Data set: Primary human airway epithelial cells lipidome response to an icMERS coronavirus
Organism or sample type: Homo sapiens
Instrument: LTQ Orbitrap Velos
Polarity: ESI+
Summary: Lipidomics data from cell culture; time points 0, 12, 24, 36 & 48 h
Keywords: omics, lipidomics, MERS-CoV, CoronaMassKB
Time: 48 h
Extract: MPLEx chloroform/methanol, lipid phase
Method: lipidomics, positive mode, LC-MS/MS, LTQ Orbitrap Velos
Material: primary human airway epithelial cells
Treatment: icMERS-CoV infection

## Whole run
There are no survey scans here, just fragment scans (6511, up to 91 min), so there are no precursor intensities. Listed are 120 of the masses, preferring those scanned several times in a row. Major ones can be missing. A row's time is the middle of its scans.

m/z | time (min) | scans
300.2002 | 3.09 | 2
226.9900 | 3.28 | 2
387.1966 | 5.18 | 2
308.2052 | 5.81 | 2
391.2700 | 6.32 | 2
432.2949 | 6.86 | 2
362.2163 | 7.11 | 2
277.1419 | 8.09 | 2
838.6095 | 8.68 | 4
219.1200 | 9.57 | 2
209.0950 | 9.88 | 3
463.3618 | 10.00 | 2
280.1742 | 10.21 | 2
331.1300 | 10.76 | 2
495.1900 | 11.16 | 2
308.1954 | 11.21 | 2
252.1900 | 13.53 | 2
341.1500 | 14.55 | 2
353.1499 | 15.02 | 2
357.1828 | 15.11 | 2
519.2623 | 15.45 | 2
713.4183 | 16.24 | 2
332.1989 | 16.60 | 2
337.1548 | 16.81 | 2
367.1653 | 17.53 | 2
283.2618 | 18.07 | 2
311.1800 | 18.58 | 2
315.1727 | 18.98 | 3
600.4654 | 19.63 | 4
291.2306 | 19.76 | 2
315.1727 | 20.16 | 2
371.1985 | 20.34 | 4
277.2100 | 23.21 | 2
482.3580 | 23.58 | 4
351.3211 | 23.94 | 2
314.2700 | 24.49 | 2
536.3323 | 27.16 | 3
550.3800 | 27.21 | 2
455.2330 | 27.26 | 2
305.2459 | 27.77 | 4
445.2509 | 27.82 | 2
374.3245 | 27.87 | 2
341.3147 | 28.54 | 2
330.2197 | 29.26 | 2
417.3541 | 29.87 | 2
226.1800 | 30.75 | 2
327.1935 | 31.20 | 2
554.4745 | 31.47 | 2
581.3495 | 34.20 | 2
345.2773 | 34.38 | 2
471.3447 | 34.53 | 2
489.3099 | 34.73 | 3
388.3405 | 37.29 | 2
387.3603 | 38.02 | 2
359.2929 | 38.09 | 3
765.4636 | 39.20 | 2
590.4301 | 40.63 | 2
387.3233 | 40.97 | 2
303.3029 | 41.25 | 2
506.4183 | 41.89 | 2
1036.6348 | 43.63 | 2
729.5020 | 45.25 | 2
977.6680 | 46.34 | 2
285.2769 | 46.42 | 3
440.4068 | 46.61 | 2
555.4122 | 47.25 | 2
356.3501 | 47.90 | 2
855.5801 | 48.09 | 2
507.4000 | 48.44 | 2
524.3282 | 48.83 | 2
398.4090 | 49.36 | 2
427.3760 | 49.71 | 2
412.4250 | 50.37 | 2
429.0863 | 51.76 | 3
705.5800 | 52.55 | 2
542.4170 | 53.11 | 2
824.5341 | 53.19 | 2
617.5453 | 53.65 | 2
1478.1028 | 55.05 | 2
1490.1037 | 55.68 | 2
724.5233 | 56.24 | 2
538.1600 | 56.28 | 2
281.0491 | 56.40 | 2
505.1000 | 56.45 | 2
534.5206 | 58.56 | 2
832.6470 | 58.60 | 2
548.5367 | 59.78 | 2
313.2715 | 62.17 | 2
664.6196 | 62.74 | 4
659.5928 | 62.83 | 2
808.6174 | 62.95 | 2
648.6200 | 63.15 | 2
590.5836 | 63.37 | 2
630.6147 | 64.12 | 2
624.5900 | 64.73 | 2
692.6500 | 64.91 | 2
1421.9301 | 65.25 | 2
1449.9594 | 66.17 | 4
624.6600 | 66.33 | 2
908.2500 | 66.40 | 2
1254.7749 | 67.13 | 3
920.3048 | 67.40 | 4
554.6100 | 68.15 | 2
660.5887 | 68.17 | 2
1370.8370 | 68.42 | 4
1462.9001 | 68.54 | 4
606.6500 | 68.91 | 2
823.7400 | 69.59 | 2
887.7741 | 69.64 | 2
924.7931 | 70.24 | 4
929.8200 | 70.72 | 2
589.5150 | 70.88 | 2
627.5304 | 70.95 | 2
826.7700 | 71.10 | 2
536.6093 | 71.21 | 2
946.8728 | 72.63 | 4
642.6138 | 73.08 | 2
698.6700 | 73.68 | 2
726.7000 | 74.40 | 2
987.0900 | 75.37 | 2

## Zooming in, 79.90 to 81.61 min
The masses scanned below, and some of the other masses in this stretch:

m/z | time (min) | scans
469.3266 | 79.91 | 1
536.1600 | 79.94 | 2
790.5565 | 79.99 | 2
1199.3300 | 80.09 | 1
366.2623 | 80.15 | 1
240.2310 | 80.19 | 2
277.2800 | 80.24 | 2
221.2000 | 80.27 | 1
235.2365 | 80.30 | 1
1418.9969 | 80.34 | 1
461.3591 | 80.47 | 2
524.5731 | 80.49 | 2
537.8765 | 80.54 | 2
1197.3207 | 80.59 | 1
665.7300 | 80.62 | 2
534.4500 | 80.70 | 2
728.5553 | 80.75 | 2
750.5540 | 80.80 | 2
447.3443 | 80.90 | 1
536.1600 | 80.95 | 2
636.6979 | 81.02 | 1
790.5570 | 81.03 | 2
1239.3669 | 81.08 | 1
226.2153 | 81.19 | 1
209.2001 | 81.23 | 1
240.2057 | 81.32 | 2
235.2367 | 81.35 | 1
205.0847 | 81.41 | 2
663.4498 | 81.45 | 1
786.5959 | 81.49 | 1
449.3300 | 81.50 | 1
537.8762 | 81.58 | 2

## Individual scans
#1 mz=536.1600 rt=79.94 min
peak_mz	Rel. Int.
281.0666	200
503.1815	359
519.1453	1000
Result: Reads as siloxane background ion. This scan alone may not settle the call. Confidence 0.93.

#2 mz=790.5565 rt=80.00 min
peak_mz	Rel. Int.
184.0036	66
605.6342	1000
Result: Ion formula C42H81NO10P+; adduct and structure open. This scan alone may not settle the call. Some main peaks are unassigned, so the spectrum may be mixed.

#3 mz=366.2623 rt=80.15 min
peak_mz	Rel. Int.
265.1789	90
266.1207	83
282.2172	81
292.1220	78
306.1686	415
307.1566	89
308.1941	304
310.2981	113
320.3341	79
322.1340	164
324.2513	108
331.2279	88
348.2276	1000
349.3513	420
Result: Best ion formula, uncertain: C21H36NO4+.

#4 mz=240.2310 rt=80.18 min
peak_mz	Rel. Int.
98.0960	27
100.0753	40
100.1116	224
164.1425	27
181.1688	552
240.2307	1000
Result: Best ion formula, uncertain: C15H30NO+.

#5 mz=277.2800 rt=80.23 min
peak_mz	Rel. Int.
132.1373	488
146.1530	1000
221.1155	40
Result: No annotation.

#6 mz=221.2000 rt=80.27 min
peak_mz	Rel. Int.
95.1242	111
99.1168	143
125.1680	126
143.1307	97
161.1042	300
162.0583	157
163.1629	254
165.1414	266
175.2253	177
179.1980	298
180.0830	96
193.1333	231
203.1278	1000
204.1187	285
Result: Fragments with one fitting formula: 99.1168 C7H15+.

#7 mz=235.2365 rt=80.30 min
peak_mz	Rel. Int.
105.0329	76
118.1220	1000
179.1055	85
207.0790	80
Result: Ion formula C12H31N2O2+; adduct and structure open. Confidence 0.97.
Peak formulas, by exact mass:
- 118.1220 C6H16NO+

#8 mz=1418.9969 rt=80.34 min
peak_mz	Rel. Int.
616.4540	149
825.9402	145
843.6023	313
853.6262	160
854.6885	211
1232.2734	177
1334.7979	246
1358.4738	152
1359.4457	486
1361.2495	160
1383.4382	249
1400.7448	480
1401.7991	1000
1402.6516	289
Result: Best ion formula, uncertain: C77H146NO17P2+.

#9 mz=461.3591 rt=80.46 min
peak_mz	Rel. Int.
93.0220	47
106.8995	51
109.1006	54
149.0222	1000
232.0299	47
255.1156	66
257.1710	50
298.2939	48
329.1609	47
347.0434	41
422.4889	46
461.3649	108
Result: Best ion formula, uncertain: C29H49O4+. Confidence 0.51.
Peak formulas, by exact mass:
- 461.3649 precursor
- 149.0222 C8H5O3+
- 109.1006 C8H13+
Candidates for C29H48O4 [M+H]+, with the chance of each:
- 1-O-decyl 2-O-undecyl benzene-1,2-dicarboxylate, CCCCCCCCCCCOC(=O)c1ccccc1C(=O)OCCCCCCCCCC 16%
- 1-O-decyl 2-O-(9-methyldecyl) benzene-1,2-dicarboxylate, CCCCCCCCCCOC(=O)c1ccccc1C(=O)OCCCCCCCCC(C)C 4%
- other 80%

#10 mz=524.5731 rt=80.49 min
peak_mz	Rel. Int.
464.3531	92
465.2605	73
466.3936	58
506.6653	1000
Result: Best ion formula, uncertain: C35H74NO+.

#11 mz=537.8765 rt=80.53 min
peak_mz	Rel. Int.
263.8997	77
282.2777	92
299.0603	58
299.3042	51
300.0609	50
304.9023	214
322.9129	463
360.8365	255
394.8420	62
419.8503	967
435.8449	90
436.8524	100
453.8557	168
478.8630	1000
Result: Reads as inorganic or metal-containing ion. Confidence 0.80.

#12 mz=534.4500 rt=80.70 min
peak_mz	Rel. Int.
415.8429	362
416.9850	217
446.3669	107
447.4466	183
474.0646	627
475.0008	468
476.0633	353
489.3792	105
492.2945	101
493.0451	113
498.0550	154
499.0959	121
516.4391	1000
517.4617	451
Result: Best ion formula, uncertain: C33H60NO4+.

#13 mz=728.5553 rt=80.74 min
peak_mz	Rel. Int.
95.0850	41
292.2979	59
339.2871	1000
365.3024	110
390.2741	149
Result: Likely formula C41H78NO7P ([M+H]+, ion C41H79NO7P+). Confidence 0.94.
Peak formulas, by exact mass:
- 390.2741 C20H41NO4P+
- 365.3024 C23H41O3+
- 339.2871 C21H39O3+
- 292.2979 C20H38N+
- 95.0850 C7H11+

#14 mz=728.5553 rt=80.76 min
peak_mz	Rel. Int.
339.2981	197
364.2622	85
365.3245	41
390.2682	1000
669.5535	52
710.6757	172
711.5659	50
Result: Ion formula C41H79NO7P+; adduct and structure open. Confidence 0.98. Class: Glycerophospholipids. This scan alone may not settle the call.
Peak formulas, by exact mass:
- 669.5535 C40H78O5P+ loss of CHNO2
- 364.2622 C25H34NO+

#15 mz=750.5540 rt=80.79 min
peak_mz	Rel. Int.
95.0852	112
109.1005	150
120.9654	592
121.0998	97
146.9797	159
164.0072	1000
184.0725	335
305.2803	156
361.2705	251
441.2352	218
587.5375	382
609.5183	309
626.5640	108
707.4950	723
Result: Fragments with one fitting formula: 121.0998 C9H13+, 109.1005 C8H13+, 95.0852 C7H11+.

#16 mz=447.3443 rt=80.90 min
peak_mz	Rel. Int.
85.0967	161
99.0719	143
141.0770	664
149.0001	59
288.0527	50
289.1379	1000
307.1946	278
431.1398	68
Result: Best ion formula, uncertain: C28H47O4+. This scan alone may not settle the call. Some main peaks are unassigned, so the spectrum may be mixed.

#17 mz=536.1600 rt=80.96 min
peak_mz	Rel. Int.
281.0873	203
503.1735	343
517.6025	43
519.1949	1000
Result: Reads as siloxane background ion. This scan alone may not settle the call. Confidence 0.93.

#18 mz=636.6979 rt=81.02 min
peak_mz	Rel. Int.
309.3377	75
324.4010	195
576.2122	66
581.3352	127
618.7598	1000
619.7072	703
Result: Reads as inorganic or metal-containing ion. Confidence 0.80.

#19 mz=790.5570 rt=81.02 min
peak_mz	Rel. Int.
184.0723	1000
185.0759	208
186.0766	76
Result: Likely formula C42H80NO10P ([M+H]+, ion C42H81NO10P+). Confidence 0.93.
Peak formulas, by exact mass:
- 184.0723 C5H15NO4P+

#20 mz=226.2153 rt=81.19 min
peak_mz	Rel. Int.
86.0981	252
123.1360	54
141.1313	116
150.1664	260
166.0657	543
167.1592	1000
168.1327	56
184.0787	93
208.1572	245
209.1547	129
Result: Best ion formula, uncertain: C14H28NO+. This scan alone may not settle the call. Some main peaks are unassigned, so the spectrum may be mixed.

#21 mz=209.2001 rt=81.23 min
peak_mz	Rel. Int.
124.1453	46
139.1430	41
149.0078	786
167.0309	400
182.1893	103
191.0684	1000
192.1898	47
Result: Ion formula C13H25N2+; adduct and structure open. This scan alone may not settle the call. Some main peaks are unassigned, so the spectrum may be mixed.

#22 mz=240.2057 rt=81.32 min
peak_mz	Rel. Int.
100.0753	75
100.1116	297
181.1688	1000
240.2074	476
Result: Level 4: C13H25N3O | [M+H]+.
Peak formulas, by exact mass:
- 240.2074 precursor
- 181.1688 C11H21N2+ loss of C2H5NO
- 100.1116 C6H14N+
- 100.0753 C5H10NO+

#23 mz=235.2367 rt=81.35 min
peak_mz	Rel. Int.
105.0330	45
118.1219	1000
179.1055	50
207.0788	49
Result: Ion formula C12H31N2O2+; adduct and structure open. Confidence 0.97.
Peak formulas, by exact mass:
- 118.1219 C6H16NO+

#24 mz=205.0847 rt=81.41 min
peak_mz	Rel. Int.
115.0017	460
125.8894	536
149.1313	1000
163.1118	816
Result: Best ion formula, uncertain: C12H13O3+.

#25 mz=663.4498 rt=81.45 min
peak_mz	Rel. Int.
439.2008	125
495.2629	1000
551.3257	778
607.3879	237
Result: Likely Tris(2,4-di-tert-butylphenyl)phosphate, CC(C)(C)c1ccc(OP(=O)(Oc2ccc(C(C)(C)C)cc2C(C)(C)C)Oc2ccc(C(C)(C)C)cc2C(C)(C)C)c(C(C)(C)C)c1 (C42H63O4P, [M+H]+). Confidence 0.80. Class: Organic phosphoric acids and derivatives.
Peak formulas, by exact mass:
- 607.3879 C38H56O4P+ loss of C4H8
- 551.3257 C34H48O4P+
- 495.2629 C30H40O4P+
- 439.2008 C26H32O4P+
Candidates for C42H63O4P [M+H]+, with the chance of each:
- Tris(2,4-di-tert-butylphenyl)phosphate, CC(C)(C)c1ccc(OP(=O)(Oc2ccc(C(C)(C)C)cc2C(C)(C)C)Oc2ccc(C(C)(C)C)cc2C(C)(C)C)c(C(C)(C)C)c1 80%
- tris(3,5-ditert-butylphenyl) phosphate, CC(C)(C)c1cc(OP(=O)(Oc2cc(C(C)(C)C)cc(C(C)(C)C)c2)Oc2cc(C(C)(C)C)cc(C(C)(C)C)c2)cc(C(C)(C)C)c1 4%
- other 16%

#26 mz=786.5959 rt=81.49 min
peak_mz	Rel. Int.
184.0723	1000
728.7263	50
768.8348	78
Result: [M+H]+ of PC 36:2, C44H84NO8P (rule-based lipid annotation).
Peak formulas, by exact mass:
- 184.0723 C5H15NO4P+

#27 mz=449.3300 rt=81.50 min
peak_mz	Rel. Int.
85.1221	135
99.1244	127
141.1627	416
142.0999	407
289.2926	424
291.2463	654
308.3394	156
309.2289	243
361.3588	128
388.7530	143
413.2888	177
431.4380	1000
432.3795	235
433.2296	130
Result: Fragments with one fitting formula: 141.1627 C10H21+.

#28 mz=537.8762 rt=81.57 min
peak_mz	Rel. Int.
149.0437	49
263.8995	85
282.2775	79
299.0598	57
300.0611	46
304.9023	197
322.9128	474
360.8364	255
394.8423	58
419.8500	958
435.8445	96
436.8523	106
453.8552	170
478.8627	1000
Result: Reads as inorganic or metal-containing ion. Confidence 0.80.

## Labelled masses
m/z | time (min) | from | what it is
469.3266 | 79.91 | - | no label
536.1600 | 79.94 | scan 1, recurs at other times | probably a siloxane background ion (perhaps background, or a peak's tail)
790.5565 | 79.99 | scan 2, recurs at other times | probably C42H81NO10P+ (the spectrum may be mixed) (perhaps background, or a peak's tail)
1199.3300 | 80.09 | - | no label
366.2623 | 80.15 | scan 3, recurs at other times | tentatively C21H36NO4+ (perhaps background, or a peak's tail)
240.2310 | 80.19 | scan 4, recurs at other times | tentatively C15H30NO+ (perhaps background, or a peak's tail)
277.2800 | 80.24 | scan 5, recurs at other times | no label (perhaps background, or a peak's tail)
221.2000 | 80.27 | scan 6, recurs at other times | no label (perhaps background, or a peak's tail)
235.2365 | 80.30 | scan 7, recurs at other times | C12H31N2O2+ (perhaps background, or a peak's tail)
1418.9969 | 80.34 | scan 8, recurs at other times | tentatively C77H146NO17P2+ (perhaps background, or a peak's tail)
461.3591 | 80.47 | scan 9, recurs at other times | tentatively C29H49O4+ (perhaps background, or a peak's tail)
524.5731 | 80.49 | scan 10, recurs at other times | tentatively C35H74NO+ (perhaps background, or a peak's tail)
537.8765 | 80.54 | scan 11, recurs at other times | probably an inorganic or metal-containing ion (perhaps background, or a peak's tail)
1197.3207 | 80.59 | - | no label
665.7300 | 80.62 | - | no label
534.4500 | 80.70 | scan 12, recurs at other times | tentatively C33H60NO4+ (perhaps background, or a peak's tail)
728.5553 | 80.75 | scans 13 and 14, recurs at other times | probably C41H78NO7P [M+H]+ (perhaps background, or a peak's tail)
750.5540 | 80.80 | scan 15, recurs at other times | no label (perhaps background, or a peak's tail)
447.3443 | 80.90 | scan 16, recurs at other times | tentatively C28H47O4+ (the spectrum may be mixed) (perhaps background, or a peak's tail)
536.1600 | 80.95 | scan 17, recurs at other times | probably a siloxane background ion (perhaps background, or a peak's tail)
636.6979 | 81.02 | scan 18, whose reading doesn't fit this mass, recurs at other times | no label (perhaps background, or a peak's tail)
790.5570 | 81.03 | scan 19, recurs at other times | probably C42H80NO10P [M+H]+ (perhaps background, or a peak's tail)
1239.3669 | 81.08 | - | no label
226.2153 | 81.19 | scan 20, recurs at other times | tentatively C14H28NO+ (the spectrum may be mixed) (perhaps background, or a peak's tail)
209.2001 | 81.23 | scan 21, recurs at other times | probably C13H25N2+ (the spectrum may be mixed) (perhaps background, or a peak's tail)
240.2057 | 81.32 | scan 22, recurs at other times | probably C13H25N3O [M+H]+ (perhaps background, or a peak's tail)
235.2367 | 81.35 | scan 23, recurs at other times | C12H31N2O2+ (perhaps background, or a peak's tail)
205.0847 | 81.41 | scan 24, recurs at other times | tentatively C12H13O3+ (perhaps background, or a peak's tail)
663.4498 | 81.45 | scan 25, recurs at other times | likely Tris(2,4-di-tert-butylphenyl)phosphate, C42H63O4P [M+H]+, usually a lab contaminant (perhaps background, or a peak's tail)
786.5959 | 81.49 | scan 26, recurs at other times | PC 36:2, C44H84NO8P [M+H]+ (perhaps background, or a peak's tail)
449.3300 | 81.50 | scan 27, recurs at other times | no label (perhaps background, or a peak's tail)
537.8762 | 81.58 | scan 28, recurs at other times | probably an inorganic or metal-containing ion (perhaps background, or a peak's tail)